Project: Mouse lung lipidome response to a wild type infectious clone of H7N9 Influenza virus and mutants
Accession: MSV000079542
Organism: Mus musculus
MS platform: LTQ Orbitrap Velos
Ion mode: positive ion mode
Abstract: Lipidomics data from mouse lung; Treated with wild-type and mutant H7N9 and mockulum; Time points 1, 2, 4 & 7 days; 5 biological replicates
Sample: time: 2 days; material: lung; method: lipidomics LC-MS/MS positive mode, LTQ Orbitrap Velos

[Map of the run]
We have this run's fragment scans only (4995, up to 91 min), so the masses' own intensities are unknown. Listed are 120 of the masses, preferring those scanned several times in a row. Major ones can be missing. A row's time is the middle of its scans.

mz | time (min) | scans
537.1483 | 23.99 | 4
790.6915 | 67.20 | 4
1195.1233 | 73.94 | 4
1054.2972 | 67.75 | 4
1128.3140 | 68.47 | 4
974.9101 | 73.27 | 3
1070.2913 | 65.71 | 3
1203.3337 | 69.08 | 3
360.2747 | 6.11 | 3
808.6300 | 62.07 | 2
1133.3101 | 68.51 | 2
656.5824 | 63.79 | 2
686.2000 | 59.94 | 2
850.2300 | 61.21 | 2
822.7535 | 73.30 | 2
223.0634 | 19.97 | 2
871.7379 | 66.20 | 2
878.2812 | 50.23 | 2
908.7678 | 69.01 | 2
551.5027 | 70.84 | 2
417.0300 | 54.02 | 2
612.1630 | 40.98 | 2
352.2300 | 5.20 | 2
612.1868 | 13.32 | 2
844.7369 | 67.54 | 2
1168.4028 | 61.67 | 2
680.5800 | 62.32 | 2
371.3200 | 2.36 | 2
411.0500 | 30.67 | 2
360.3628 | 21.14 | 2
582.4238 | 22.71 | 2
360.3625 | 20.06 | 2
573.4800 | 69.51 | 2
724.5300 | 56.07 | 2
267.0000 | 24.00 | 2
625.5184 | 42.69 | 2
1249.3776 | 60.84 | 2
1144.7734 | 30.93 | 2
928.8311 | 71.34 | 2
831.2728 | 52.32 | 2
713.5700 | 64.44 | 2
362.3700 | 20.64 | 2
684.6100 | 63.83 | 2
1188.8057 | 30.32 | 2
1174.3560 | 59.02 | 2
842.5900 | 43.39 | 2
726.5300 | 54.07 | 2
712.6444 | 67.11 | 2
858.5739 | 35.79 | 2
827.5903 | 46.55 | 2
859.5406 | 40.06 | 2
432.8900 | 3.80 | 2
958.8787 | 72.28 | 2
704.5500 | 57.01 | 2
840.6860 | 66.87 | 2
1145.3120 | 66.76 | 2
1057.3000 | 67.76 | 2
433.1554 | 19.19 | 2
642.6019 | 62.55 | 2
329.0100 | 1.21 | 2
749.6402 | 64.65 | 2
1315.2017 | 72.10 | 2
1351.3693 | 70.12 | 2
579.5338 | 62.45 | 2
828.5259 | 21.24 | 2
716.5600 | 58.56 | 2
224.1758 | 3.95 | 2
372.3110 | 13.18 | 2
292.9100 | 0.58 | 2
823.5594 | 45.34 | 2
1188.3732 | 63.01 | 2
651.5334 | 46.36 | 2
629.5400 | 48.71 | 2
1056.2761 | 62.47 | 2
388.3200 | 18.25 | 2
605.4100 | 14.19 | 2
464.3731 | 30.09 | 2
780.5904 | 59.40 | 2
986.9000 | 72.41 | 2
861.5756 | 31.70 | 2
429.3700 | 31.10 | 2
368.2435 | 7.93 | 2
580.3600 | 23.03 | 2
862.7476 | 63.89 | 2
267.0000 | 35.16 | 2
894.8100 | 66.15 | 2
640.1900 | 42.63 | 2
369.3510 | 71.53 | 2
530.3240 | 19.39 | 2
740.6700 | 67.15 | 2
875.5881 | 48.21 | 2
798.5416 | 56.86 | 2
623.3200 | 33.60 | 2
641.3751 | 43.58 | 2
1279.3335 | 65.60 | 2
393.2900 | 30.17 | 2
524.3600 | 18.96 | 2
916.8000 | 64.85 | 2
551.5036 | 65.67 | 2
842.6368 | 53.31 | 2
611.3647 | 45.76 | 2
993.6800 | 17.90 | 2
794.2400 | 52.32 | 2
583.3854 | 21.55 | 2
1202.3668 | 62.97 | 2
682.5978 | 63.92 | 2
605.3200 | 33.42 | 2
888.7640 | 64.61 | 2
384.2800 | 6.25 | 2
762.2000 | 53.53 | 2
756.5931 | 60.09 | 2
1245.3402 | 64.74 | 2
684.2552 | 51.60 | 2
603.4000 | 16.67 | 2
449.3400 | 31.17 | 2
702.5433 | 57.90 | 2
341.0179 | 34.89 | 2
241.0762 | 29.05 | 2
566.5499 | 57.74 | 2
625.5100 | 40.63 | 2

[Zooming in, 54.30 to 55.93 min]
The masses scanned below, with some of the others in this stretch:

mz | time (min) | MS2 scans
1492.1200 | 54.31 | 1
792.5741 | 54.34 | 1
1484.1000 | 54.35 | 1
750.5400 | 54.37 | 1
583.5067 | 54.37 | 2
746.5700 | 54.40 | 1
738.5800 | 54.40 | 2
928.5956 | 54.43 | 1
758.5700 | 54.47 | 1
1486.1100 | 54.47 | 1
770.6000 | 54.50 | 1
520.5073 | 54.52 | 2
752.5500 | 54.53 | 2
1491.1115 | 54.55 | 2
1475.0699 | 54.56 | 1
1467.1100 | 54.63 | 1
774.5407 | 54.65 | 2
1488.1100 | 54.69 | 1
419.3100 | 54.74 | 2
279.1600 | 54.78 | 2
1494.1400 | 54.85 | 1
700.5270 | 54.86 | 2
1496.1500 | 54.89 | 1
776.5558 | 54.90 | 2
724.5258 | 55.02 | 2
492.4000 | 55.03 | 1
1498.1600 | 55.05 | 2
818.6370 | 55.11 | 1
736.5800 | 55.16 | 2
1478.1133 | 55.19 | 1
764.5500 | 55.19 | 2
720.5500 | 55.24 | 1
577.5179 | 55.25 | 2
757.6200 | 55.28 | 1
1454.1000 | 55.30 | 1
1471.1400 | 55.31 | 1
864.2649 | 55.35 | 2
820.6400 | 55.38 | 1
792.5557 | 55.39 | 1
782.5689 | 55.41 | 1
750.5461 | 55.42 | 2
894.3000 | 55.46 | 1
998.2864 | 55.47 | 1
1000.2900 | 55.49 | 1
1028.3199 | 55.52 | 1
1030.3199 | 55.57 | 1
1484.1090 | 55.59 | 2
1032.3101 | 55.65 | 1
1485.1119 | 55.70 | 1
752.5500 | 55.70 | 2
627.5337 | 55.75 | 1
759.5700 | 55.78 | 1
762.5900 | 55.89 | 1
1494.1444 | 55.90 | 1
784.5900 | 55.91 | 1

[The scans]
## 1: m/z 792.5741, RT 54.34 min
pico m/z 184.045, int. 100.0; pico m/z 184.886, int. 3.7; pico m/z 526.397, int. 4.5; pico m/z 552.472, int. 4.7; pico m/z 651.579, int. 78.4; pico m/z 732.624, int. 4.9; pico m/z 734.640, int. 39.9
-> Best ion formula, uncertain: C42H83NO10P+. (p = 0.62)

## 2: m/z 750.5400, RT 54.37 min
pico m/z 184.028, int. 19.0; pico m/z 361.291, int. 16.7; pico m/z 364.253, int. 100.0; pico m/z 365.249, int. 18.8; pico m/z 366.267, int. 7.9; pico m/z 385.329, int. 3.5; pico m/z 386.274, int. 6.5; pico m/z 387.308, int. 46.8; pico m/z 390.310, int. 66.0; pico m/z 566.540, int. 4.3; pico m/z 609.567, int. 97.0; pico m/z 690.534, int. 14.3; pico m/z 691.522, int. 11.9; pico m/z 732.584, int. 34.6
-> Best ion formula, uncertain: C43H77NO7P+. This scan alone may not settle the call.

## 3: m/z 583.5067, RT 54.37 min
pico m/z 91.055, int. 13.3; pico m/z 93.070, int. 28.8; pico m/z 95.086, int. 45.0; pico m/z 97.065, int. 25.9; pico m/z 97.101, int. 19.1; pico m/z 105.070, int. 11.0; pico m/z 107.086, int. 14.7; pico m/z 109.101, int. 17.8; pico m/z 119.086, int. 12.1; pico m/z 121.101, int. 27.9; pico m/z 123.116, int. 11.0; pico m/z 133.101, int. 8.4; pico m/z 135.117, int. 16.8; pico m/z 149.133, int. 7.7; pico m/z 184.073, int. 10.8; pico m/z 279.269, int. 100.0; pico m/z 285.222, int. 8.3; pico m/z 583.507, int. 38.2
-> Fragments: 279.269 C19H35O+, 95.086 C7H11+. Best ion formula, uncertain: C39H67O3+. (p = 0.51)

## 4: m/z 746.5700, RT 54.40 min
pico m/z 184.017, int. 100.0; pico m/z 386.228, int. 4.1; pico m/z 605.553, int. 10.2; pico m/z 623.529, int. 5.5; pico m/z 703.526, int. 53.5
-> A weak lead: PC 33:1, C41H80NO8P, [M+H]+. This scan alone may not settle the call. (p = 0.66)

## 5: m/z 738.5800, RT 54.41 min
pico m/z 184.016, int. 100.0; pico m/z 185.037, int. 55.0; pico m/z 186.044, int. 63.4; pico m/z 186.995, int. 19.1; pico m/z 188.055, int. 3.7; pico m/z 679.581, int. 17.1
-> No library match. Tentative formulas, best first: C43H81NO6P+ 0.49.

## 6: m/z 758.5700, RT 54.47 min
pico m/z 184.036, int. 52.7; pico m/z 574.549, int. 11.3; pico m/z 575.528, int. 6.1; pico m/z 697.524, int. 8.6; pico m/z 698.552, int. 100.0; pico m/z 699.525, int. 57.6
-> A weak lead: PC 34:2, C42H80NO8P, [M+H]+. This scan alone may not settle the call. (p = 0.67)

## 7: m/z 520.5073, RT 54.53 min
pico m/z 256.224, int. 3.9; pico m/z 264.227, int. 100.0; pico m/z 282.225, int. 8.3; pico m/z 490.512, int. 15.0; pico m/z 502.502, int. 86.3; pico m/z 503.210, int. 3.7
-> Composition C34H66NO2+; not identified further. This scan alone may not settle the call.

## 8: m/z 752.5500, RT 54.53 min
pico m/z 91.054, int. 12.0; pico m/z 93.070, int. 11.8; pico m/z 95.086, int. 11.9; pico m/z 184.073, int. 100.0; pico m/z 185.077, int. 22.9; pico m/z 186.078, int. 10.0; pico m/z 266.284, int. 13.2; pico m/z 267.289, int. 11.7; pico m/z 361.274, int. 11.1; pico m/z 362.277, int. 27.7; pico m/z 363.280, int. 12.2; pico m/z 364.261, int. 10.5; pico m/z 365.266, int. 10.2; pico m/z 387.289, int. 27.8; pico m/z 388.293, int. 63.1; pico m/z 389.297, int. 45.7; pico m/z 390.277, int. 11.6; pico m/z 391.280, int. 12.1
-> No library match. Formula: undetermined. Small ions: 95.086 C7H11+, 93.070 C7H9+, 91.054 C7H7+.

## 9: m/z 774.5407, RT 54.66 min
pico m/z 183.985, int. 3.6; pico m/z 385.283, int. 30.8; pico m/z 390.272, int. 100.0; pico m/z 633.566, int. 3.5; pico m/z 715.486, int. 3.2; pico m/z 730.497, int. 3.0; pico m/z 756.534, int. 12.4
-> Best ion formula, uncertain: C45H77NO7P+. This scan alone may not settle the call.

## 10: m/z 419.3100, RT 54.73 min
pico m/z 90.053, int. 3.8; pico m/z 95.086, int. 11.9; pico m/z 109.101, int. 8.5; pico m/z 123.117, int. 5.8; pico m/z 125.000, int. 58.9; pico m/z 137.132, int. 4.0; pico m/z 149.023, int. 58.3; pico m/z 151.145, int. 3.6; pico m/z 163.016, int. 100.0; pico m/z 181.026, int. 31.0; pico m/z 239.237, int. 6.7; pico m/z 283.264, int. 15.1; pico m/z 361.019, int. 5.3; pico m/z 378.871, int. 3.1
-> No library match. Formula: undetermined. Small ions: 123.117 C9H15+, 109.101 C8H13+, 95.086 C7H11+.

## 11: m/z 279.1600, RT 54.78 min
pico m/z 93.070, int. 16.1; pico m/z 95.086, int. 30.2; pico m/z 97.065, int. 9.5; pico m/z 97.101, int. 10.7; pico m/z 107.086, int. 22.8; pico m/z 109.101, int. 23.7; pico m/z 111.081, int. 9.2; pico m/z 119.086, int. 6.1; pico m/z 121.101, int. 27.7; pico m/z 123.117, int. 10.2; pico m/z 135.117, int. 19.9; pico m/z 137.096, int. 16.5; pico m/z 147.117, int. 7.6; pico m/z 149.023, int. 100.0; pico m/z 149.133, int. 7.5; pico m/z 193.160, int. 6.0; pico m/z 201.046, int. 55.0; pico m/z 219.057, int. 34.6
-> Fragments: 149.023 C8H5O3+, 135.117 C10H15+, 121.101 C9H13+, 109.101 C8H13+, 107.086 C8H11+, 95.086 C7H11+. Ion C16H23O4+, likely [M+H]+ of C16H22O4; structure open. (p = 0.96) Likely class: Benzene and substituted derivatives.

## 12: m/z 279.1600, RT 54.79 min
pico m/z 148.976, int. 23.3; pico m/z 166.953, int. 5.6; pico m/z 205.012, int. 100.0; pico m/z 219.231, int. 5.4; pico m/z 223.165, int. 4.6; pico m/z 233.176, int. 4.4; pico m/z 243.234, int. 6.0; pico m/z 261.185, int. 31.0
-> Composition C16H23O4+; not identified further. This scan alone may not settle the call. Some main peaks are unassigned, so the spectrum may be mixed.

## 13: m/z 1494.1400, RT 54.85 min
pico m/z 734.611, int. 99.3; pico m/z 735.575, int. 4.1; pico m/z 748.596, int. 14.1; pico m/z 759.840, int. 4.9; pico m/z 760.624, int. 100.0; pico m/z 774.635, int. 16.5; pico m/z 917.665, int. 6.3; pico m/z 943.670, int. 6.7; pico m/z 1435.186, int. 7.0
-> Best ion formula, uncertain: C80H164N2NaO16P2+. Another ion of the same compound would help confirm this. Some main peaks are unassigned, so the spectrum may be mixed.

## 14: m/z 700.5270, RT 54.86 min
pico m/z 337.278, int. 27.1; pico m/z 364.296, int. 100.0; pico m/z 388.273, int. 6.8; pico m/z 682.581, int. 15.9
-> Composition C39H75NO7P+; not identified further. (p = 0.97) Likely class: Glycerophospholipids. This scan alone may not settle the call.

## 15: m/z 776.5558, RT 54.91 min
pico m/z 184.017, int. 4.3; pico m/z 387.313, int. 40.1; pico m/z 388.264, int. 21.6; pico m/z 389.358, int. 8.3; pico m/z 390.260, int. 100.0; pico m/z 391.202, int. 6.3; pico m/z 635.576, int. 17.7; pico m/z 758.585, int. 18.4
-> Composition C45H79NO7P+; not identified further. This scan alone may not settle the call.

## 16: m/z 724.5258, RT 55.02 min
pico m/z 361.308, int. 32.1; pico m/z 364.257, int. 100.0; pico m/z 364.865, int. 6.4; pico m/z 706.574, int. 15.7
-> Composition C41H75NO7P+; not identified further. This scan alone may not settle the call. Some main peaks are unassigned, so the spectrum may be mixed.

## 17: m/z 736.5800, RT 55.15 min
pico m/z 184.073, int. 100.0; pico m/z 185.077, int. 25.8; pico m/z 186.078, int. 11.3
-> A weak lead: PC O-32:0;O, C40H82NO8P, [M+H]+. (p = 0.83)

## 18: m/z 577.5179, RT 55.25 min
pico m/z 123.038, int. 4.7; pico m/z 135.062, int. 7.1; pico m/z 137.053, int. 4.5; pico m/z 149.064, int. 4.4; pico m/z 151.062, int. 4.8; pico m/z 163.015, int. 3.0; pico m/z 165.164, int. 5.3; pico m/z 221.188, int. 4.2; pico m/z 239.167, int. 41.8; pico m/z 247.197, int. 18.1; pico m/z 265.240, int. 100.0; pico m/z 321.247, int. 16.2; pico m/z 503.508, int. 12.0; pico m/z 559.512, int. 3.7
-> Composition C37H69O4+; not identified further. This scan alone may not settle the call.

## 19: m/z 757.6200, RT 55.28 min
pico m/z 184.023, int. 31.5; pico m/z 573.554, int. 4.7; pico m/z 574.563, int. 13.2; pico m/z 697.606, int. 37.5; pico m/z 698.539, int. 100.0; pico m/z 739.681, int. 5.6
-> Composition C43H86N2O6P+; not identified further. This scan alone may not settle the call.

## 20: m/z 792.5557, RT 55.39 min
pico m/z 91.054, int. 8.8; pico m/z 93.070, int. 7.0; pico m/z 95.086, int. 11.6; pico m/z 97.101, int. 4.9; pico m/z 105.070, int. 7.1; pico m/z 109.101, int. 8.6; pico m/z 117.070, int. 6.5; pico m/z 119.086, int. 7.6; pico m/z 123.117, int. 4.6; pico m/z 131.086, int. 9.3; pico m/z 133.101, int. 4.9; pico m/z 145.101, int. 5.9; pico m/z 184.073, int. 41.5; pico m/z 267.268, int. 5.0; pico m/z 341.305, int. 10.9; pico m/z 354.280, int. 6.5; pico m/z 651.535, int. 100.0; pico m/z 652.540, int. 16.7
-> Assigned product ions: 341.305 C21H41O3+, 184.073 C5H15NO4P+, 95.086 C7H11+. Composition C45H79NO8P+; not identified further. (p = 1.00) Likely class: Glycerophospholipids.

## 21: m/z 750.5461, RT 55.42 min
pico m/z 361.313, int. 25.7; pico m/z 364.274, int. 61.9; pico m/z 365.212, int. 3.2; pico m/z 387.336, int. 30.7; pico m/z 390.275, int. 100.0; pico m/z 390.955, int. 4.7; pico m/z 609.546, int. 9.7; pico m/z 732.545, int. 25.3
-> Composition C43H77NO7P+; not identified further. (p = 0.96) Likely class: Glycerophospholipids. This scan alone may not settle the call.

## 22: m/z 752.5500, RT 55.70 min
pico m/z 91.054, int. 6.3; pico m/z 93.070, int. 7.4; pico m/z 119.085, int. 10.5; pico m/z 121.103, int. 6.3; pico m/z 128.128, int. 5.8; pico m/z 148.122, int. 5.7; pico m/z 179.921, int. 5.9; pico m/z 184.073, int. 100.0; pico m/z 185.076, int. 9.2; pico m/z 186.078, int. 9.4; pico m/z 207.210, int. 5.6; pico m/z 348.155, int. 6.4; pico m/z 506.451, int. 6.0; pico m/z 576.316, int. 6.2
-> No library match. Formula: undetermined. Small ions: 119.085 C9H11+, 93.070 C7H9+, 91.054 C7H7+.

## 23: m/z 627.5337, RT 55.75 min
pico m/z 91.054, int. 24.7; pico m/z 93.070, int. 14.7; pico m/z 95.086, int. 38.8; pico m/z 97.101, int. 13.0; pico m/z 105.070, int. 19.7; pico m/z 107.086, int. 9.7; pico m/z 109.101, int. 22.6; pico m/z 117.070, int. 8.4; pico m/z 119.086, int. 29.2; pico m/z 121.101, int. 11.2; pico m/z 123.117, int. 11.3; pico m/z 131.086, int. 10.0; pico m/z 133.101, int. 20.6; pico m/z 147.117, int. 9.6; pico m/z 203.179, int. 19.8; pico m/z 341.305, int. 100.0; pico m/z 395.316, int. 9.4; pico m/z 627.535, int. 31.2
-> Best ion formula, uncertain: C41H71O4+.

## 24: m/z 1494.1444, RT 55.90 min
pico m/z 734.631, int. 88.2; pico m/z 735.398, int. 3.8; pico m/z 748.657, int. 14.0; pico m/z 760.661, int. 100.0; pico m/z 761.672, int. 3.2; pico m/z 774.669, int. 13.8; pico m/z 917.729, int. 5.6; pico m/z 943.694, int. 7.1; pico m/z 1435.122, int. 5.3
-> Best ion formula, uncertain: C80H164N2NaO16P2+. Another ion of the same compound would help confirm this. Some main peaks are unassigned, so the spectrum may be mixed.

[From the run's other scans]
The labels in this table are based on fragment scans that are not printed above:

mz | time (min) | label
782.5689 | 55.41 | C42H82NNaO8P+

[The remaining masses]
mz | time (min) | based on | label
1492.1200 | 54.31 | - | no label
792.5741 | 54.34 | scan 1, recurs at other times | tentatively C42H83NO10P+ (perhaps background, or a peak's tail)
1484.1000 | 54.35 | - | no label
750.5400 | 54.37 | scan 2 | tentatively C43H77NO7P+
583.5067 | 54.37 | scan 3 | tentatively C39H67O3+
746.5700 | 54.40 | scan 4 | tentatively PC 33:1, C41H80NO8P [M+H]+
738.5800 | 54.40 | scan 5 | no label
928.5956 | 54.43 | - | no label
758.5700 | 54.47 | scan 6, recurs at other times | tentatively PC 34:2, C42H80NO8P [M+H]+ (perhaps background, or a peak's tail)
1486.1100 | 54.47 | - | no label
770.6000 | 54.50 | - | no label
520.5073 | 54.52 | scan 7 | probably C34H66NO2+
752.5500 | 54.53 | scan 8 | no label
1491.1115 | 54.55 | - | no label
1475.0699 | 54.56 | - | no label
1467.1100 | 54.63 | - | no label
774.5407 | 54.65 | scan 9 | tentatively C45H77NO7P+
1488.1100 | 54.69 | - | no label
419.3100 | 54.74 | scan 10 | no label
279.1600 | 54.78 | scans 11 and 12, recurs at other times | probably C16H22O4 [M+H]+ (perhaps background, or a peak's tail)
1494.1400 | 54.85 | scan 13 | tentatively C80H164N2NaO16P2+ (the spectrum may be mixed)
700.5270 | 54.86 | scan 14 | probably C39H75NO7P+
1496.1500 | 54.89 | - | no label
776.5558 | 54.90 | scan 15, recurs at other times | probably C45H79NO7P+ (perhaps background, or a peak's tail)
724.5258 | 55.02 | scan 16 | probably C41H75NO7P+ (the spectrum may be mixed)
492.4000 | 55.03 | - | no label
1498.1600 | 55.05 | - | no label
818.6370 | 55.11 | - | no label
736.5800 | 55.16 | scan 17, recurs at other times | tentatively PC O-32:0;O, C40H82NO8P [M+H]+ (perhaps background, or a peak's tail)
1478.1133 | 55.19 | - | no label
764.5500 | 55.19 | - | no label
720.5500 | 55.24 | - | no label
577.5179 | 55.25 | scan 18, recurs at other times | probably C37H69O4+ (perhaps background, or a peak's tail)
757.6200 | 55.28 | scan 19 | probably C43H86N2O6P+
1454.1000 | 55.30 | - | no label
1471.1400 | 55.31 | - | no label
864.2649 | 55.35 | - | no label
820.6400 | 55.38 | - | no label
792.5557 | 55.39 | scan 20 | C45H79NO8P+
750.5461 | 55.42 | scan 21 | probably C43H77NO7P+
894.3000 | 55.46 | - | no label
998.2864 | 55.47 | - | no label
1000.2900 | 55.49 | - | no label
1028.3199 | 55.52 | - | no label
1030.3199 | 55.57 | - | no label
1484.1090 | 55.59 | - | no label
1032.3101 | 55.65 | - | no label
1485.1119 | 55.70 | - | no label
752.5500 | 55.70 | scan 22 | no label
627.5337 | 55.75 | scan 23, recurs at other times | tentatively C41H71O4+ (perhaps background, or a peak's tail)
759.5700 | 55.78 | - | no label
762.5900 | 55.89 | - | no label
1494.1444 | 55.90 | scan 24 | tentatively C80H164N2NaO16P2+ (the spectrum may be mixed)
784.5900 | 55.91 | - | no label